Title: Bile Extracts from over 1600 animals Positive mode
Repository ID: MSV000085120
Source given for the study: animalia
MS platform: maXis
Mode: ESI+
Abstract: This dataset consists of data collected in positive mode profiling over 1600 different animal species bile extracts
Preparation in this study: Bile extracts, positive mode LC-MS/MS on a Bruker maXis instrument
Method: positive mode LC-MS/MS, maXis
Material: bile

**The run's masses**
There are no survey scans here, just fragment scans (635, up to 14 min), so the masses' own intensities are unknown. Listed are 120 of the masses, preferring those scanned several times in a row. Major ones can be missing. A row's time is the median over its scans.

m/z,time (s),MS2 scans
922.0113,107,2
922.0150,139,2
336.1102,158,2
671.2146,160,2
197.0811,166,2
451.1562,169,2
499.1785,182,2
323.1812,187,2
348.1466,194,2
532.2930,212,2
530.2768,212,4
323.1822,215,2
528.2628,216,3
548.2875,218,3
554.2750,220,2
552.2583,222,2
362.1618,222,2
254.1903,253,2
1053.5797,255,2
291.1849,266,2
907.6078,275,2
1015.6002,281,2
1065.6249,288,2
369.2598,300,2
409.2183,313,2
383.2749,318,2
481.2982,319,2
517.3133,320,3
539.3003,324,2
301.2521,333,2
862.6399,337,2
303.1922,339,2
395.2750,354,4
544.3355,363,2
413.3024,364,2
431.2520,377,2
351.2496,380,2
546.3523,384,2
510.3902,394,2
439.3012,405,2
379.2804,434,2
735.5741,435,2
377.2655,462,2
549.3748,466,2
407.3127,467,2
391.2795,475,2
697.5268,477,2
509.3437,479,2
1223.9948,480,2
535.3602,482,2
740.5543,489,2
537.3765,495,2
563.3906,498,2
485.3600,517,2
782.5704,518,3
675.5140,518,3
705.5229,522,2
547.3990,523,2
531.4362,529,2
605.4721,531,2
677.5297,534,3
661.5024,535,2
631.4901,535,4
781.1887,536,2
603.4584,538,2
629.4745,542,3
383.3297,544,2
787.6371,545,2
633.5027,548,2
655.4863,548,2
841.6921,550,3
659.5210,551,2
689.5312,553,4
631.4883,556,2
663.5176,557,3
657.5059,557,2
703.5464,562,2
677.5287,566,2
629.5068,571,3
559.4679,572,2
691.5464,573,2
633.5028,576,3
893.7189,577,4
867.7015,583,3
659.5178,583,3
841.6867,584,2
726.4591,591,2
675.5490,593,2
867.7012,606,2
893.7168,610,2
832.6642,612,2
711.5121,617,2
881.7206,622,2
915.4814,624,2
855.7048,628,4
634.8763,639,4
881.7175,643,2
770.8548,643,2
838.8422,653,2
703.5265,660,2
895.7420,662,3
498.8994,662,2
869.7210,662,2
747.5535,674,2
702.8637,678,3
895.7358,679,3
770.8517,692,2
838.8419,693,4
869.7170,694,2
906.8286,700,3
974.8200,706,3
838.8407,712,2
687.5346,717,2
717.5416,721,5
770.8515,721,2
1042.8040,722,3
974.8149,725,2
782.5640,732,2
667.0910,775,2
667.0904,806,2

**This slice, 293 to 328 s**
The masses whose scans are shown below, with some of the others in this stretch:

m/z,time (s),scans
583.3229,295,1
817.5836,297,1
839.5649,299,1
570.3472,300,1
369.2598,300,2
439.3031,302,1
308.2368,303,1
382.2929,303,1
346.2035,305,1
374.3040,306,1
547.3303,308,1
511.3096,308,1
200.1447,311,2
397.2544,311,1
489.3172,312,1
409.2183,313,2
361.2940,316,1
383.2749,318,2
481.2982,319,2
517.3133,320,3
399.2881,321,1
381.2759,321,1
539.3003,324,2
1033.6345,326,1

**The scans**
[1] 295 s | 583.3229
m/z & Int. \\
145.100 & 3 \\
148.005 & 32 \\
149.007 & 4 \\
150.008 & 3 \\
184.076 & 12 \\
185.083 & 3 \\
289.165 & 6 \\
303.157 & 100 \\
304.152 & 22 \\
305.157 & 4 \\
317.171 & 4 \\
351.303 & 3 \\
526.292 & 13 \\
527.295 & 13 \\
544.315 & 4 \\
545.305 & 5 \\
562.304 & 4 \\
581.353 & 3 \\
Best ion formula, uncertain: C32H48NaO8+. Estimated probability 0.54.
Fragment ions:
289.165: C14H25O6+
545.305: C29H46NaO8+

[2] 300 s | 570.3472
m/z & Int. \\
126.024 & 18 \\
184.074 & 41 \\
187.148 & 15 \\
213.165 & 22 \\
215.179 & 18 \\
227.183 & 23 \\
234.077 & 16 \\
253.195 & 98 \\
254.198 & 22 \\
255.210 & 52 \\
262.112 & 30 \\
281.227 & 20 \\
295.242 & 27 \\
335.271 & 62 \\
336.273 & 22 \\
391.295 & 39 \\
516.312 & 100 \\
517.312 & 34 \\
Formula only (level 4): ion C30H52NO7S+; adduct uncertain.
Fragment ions:
187.148: C14H19+
213.165: C16H21+
215.179: C16H23+
227.183: C14H27S+
234.077: C12H12NO4+
253.195: C19H25+
255.210: C19H27+
262.112: C11H20NO4S+
295.242: C22H31+
516.312: C30H46NO4S+

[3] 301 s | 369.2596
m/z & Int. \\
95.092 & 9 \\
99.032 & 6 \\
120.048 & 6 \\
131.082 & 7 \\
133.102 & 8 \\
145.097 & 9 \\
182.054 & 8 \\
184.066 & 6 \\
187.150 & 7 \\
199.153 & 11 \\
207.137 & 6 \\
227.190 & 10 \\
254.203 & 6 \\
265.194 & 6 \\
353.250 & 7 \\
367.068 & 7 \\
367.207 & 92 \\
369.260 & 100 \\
Low-mass fragments fit 133.102 C10H13+. No formula scored well. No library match.

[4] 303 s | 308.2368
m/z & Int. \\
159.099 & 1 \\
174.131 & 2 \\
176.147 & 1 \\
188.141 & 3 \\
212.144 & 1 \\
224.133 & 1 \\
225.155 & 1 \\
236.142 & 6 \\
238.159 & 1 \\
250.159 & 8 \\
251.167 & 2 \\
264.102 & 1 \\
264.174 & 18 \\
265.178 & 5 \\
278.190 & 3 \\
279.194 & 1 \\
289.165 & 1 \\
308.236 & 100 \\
The ion is C22H30N+. Estimated probability 0.97.
Fragment ions:
212.144: C15H18N+
236.142: C17H18N+
238.159: C17H20N+
250.159: C18H20N+
264.174: C19H22N+
278.190: C20H24N+
308.236: precursor

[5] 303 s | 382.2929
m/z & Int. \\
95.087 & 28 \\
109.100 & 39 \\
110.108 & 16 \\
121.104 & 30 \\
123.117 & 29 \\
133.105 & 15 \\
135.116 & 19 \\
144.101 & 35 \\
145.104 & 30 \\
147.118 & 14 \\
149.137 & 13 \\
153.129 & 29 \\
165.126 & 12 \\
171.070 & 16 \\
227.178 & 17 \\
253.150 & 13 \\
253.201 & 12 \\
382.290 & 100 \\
Low-mass fragments fit 147.118 C11H15+, 135.116 C10H15+, 123.117 C9H15+. No formula scored well. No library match.

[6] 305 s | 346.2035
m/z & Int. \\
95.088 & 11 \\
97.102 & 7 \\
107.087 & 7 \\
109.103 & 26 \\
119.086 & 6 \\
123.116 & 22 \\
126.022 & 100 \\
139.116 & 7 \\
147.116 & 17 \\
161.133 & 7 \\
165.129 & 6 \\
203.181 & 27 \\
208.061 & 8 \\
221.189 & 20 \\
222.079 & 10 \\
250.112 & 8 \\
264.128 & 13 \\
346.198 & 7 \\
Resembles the [M+H]+ spectrum of FA 18:2 amide of taurine (m/z 388.2516); the precursor differs by -C3H6. Formula C17H31NO4S, [M+H]+. Treat the relationship as a lead only.
Fragment ions:
97.102: C7H13+
119.086: C9H11+
123.116: C9H15+
126.022: C2H8NO3S+
147.116: C11H15+
161.133: C12H17+
203.181: C12H27S+
221.189: C15H25O+

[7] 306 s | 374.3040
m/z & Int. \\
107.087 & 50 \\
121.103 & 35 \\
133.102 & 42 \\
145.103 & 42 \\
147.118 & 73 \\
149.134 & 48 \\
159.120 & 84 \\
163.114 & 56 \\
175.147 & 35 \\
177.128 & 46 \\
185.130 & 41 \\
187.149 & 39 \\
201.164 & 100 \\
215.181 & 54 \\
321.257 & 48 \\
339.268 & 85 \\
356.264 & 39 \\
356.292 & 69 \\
The ion is C24H40NO2+. This scan alone may not settle the call.

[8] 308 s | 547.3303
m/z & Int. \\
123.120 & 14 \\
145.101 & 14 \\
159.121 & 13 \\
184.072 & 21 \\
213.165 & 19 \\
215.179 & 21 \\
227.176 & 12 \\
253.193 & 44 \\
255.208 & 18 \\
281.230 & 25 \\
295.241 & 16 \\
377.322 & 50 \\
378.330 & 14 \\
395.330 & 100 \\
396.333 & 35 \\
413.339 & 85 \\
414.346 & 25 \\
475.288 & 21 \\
C28H51O8S+; most likely C28H50O8S as [M+H]+. No structure assigned.

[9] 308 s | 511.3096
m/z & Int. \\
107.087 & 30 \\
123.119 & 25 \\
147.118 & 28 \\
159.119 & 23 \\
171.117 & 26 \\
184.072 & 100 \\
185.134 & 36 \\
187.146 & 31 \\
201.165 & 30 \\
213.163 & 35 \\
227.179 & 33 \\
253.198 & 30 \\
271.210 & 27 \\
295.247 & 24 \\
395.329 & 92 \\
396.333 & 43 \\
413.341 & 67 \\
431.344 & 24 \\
Mass differences fit HPO3 to 431.344. Low-mass fragments fit 171.117 C13H15+. No formula scored well. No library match.

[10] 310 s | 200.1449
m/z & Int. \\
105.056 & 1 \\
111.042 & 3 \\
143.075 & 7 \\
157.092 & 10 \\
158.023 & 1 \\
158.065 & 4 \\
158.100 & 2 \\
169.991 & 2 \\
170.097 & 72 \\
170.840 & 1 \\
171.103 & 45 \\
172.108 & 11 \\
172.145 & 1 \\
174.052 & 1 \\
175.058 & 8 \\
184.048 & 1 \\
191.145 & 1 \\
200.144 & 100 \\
Low-mass fragments fit 170.097 C12H12N+. Ranked ion formulas (unconfirmed): C14H18N+, score 0.59. Top candidate: [M+H]+ of C14H17N. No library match.

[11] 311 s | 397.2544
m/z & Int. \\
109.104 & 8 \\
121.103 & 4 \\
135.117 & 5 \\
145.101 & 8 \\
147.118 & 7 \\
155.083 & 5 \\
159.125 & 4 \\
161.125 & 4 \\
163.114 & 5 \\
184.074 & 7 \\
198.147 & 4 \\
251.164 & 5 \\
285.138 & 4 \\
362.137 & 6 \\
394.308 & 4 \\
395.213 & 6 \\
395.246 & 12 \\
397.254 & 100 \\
Low-mass fragments fit 147.118 C11H15+, 145.101 C11H13+, 135.117 C10H15+. No formula scored well. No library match.

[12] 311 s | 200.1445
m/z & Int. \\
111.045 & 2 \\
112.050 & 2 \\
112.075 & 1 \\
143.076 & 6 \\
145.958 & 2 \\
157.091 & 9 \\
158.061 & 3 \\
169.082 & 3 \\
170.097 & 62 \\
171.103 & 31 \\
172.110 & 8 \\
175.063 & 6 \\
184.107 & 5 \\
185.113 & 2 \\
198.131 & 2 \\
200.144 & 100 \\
Low-mass fragments fit 170.097 C12H12N+. Ranked ion formulas (unconfirmed): C14H18N+, score 0.73. Top candidate: [M+H]+ of C14H17N. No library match.

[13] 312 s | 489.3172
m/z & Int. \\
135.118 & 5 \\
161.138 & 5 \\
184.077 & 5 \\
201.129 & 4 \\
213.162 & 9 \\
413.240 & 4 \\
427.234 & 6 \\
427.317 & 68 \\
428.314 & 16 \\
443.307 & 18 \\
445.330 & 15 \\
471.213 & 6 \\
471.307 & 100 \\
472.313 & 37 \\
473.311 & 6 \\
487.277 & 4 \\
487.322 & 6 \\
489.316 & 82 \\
C27H46NaO6+; most likely C27H46O6 as [M+Na]+. No structure assigned. Estimated probability 0.94.
Possible structures for C27H46O6 [M+Na]+ (probability):
CC(CCC(O)C(C)C(=O)O)C1CCC2C3C(O)CC4CC(O)CCC4(C)C3CC(O)C12C, p=7%
CC(CCCC(C)(O)C(=O)O)C1CCC2C3C(O)CC4CC(O)CCC4(C)C3CC(O)C12C, p=5%
other, p=88%
Fragment ions:
135.118: C10H15+
201.129: C14H17O+
427.317: C26H44NaO3+
445.330: C26H46NaO4+
471.307: C27H44NaO5+
489.316: precursor

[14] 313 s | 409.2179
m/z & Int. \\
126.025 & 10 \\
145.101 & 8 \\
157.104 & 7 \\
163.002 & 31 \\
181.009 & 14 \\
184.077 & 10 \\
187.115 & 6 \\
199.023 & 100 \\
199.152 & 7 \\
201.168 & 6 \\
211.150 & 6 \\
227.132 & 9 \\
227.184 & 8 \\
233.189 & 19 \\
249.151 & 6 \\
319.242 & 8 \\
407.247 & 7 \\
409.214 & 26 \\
Best ion formula, uncertain: C20H34NaO7+. This scan alone may not settle the call. Estimated probability 0.75.
Fragment ions:
145.101: C11H13+
181.009: C6H6NaO5+
233.189: C16H25O+
409.214: precursor

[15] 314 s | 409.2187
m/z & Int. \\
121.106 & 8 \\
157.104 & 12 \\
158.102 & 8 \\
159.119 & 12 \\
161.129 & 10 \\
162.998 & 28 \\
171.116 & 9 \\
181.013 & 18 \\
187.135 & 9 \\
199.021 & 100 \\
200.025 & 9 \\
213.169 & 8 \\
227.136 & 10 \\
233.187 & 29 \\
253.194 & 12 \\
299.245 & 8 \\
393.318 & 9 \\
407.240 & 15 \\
Best ion formula, uncertain: C20H34NaO7+. This scan alone may not settle the call. Estimated probability 0.75.
Fragment ions:
171.116: C13H15+
181.013: C8H5O5+
199.021: C6H8NaO6+
233.187: C14H26NaO+

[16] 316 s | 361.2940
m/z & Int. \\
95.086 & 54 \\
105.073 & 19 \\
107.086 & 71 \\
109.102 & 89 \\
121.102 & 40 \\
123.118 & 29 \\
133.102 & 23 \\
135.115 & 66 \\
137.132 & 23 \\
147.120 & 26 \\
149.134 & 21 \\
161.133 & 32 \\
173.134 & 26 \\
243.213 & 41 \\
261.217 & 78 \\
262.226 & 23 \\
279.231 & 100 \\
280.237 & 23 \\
C20H41O5+; most likely C20H40O5 as [M+H]+. No structure assigned.

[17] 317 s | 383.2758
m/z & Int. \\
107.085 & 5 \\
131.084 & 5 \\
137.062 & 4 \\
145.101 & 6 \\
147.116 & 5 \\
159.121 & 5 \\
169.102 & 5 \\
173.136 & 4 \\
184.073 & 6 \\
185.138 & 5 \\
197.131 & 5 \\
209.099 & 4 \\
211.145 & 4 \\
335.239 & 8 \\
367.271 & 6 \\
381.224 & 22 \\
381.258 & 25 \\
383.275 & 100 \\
Appears at about the same time as scan 16, and the two masses fit one molecule, C20H40O5, as [M+H]+ there and [M+Na]+ here. The ion is then C20H40NaO5+.

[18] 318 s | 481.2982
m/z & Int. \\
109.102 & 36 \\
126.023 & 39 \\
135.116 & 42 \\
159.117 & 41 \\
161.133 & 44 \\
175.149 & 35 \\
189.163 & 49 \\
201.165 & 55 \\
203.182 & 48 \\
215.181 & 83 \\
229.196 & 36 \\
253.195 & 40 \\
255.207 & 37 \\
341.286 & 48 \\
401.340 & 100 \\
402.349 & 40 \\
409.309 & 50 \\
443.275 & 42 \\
C27H45O5S+; most likely C27H48O7S as [M+H-2H2O]+. No structure assigned. Estimated probability 0.75. Class: Steroids and steroid derivatives. This scan alone may not settle the call.
Fragment ions:
135.116: C10H15+
159.117: C12H15+
161.133: C12H17+
175.149: C13H19+
189.163: C14H21+
201.165: C15H21+
203.182: C12H27S+
215.181: C13H27S+
229.196: C17H25+
253.195: C19H25+
341.286: C21H41OS+
401.340: C27H45O2+

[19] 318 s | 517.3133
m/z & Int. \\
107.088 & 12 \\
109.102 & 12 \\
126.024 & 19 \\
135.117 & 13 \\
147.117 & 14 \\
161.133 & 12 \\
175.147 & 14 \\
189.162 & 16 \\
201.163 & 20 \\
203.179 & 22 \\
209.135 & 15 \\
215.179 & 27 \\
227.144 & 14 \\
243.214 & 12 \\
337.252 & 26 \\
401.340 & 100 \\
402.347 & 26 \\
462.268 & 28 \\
Mass differences fit C6H12O6 to 337.252. Low-mass fragments fit 161.133 C12H17+, 147.117 C11H15+, 135.117 C10H15+, 109.102 C8H13+. No formula scored well. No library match.

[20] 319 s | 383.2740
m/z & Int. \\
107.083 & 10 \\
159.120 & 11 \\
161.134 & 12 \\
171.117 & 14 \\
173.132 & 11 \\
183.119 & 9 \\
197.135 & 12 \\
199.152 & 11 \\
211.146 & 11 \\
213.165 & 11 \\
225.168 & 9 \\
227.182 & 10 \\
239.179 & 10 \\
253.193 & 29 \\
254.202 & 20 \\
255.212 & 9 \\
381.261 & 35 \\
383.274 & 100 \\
Appears at about the same time as scan 16, and the two masses fit one molecule, C20H40O5, as [M+H]+ there and [M+Na]+ here. So this ion is probably C20H40NaO5+.

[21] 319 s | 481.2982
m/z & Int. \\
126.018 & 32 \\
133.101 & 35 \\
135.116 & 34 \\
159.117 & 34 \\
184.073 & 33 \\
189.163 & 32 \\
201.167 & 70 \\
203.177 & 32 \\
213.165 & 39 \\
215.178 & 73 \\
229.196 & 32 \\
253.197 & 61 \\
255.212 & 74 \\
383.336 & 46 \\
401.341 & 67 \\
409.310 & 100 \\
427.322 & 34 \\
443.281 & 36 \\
Mass differences fit SO3 to 401.341. Low-mass fragments fit 159.117 C12H15+, 133.101 C10H13+, 126.018 C5H4NO3+. No formula scored well. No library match. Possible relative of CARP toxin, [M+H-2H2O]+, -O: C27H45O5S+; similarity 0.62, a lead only.

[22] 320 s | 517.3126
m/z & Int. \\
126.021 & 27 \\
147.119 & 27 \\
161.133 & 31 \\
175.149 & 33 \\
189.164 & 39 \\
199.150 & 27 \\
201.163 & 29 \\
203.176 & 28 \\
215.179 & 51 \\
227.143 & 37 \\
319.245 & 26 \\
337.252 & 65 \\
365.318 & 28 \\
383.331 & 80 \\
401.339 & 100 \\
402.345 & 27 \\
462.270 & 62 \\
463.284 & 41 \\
Mass differences fit C6H12O6 to 337.252. Low-mass fragments fit 161.133 C12H17+. No formula scored well. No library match.

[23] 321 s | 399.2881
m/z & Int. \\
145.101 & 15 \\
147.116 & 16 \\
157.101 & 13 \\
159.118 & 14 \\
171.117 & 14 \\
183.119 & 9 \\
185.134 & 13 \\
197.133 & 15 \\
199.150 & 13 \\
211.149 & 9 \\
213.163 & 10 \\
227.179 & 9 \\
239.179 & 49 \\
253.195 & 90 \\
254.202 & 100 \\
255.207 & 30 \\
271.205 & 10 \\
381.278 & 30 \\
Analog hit: a known compound | CC(CCC(=O)O)C1C(O)CC2C3C(O)CC4CC(O)CCC4(C)C3CCC21C | [M+H-2H2O]+ | delta +26.0157 | +C2H2. Ion formula C26H39O3+. Likely change: C2H2 more (two carbons and a double bond). The scaffold is a hypothesis.
Fragment ions:
145.101: C11H13+
147.116: C11H15+
157.101: C12H13+
159.118: C12H15+
171.117: C13H15+
197.133: C15H17+
211.149: C16H19+
213.163: C16H21+
227.179: C17H23+
239.179: C18H23+
253.195: C19H25+
381.278: C26H37O2+

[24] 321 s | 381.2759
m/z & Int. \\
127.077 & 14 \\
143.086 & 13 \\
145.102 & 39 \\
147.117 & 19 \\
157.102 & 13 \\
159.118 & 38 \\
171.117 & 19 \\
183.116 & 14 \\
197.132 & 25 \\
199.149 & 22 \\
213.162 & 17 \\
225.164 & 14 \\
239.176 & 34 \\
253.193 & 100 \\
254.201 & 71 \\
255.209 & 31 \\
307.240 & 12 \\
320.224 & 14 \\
Best ion formula, uncertain: C26H37O2+. Another ion of the same compound would help confirm this. Estimated probability 0.76.
Fragment ions:
143.086: C11H11+
145.102: C11H13+
147.117: C11H15+
157.102: C12H13+
159.118: C12H15+
171.117: C13H15+
183.116: C14H15+
197.132: C15H17+
199.149: C15H19+
225.164: C17H21+
253.193: C19H25+
255.209: C19H27+
307.240: C23H31+

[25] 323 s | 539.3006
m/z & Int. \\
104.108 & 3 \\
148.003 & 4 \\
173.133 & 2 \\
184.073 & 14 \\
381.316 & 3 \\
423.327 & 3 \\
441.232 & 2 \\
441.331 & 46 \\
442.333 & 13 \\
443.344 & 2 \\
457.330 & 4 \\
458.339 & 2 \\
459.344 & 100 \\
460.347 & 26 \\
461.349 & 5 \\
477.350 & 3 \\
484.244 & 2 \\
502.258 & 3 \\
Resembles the [M+Na]+ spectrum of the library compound (CC(CCCC(C)(O)COS(=O)(=O)O)C1CCC2C3C(O)CC4CC(O)CCC4(C)C3CC(O)C12C, m/z 555.2962); the precursor differs by -O. So [M+Na]+ of C27H48O7S. Most simply one oxygen fewer (a deoxy form), position undetermined. The link is tentative.
Fragment ions:
441.331: C27H46NaO3+
457.330: C27H46NaO4+
459.344: C27H48NaO4+

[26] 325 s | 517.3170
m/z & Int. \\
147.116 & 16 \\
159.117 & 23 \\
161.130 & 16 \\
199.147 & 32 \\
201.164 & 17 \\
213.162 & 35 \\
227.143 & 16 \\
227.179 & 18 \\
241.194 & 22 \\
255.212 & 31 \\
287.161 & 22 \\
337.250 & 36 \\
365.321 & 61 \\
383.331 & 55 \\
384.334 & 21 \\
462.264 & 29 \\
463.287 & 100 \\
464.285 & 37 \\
C27H49O7S+; most likely C27H48O7S as [M+H]+. No structure assigned. Estimated probability 0.86.
Possible structures for C27H48O7S [M+H]+ (probability):
CC(CCCC(C)C1CCC2C3C(O)CC4CC(O)CCC4(C)C3CC(O)C12C)COS(=O)(=O)O (in silico), p=13%
other, p=87%
Fragment ions:
147.116: C11H15+
159.117: C12H15+
199.147: C15H19+
201.164: C15H21+
213.162: C16H21+
227.143: C16H19O+
227.179: C17H23+
241.194: C18H25+
337.250: C24H33O+
365.321: C24H45S+
383.331: C24H47OS+
463.287: C27H43O4S+

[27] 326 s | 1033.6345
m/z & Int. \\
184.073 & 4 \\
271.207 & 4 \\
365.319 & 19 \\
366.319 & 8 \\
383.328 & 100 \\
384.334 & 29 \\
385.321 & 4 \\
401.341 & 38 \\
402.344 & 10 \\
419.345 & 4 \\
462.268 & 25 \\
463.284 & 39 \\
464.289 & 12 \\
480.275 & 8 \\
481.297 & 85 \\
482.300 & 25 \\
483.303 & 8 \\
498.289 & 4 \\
Best ion formula, uncertain: C54H97O14S2+. Estimated probability 0.83.
Fragment ions:
365.319: C27H41+
383.328: C27H43O+

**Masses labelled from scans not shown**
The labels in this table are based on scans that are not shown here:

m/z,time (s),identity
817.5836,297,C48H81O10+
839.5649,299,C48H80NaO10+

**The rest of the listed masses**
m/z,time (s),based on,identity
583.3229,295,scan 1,tentatively C32H48NaO8+
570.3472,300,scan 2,C30H52NO7S+
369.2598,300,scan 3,unlabelled
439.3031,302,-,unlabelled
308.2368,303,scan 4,C22H30N+
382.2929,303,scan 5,unlabelled
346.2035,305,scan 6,probably C17H31NO4S [M+H]+
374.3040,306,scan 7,probably C24H40NO2+
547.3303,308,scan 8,probably C28H50O8S [M+H]+
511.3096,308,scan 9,unlabelled
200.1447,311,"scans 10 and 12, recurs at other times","unlabelled (perhaps background, or a peak's tail)"
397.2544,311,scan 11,unlabelled
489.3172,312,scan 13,probably C27H46O6 [M+Na]+
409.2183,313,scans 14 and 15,tentatively C20H34NaO7+
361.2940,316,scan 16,probably C20H40O5 [M+H]+
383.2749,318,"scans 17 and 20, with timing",probably [M+Na]+ of the molecule that gives 361.2940 (C20H40O5)
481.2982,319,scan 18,probably C27H48O7S [M+H-2H2O]+
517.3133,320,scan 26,probably C27H48O7S [M+H]+
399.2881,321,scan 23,C26H39O3+
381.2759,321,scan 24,tentatively C26H37O2+
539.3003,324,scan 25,probably C27H48O7S [M+Na]+
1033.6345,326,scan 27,tentatively C54H97O14S2+

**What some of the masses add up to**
- At 316 s, 2 masses probably come from one molecule, C20H40O5: 361.2940 [M+H]+ and 383.2749 [M+Na]+.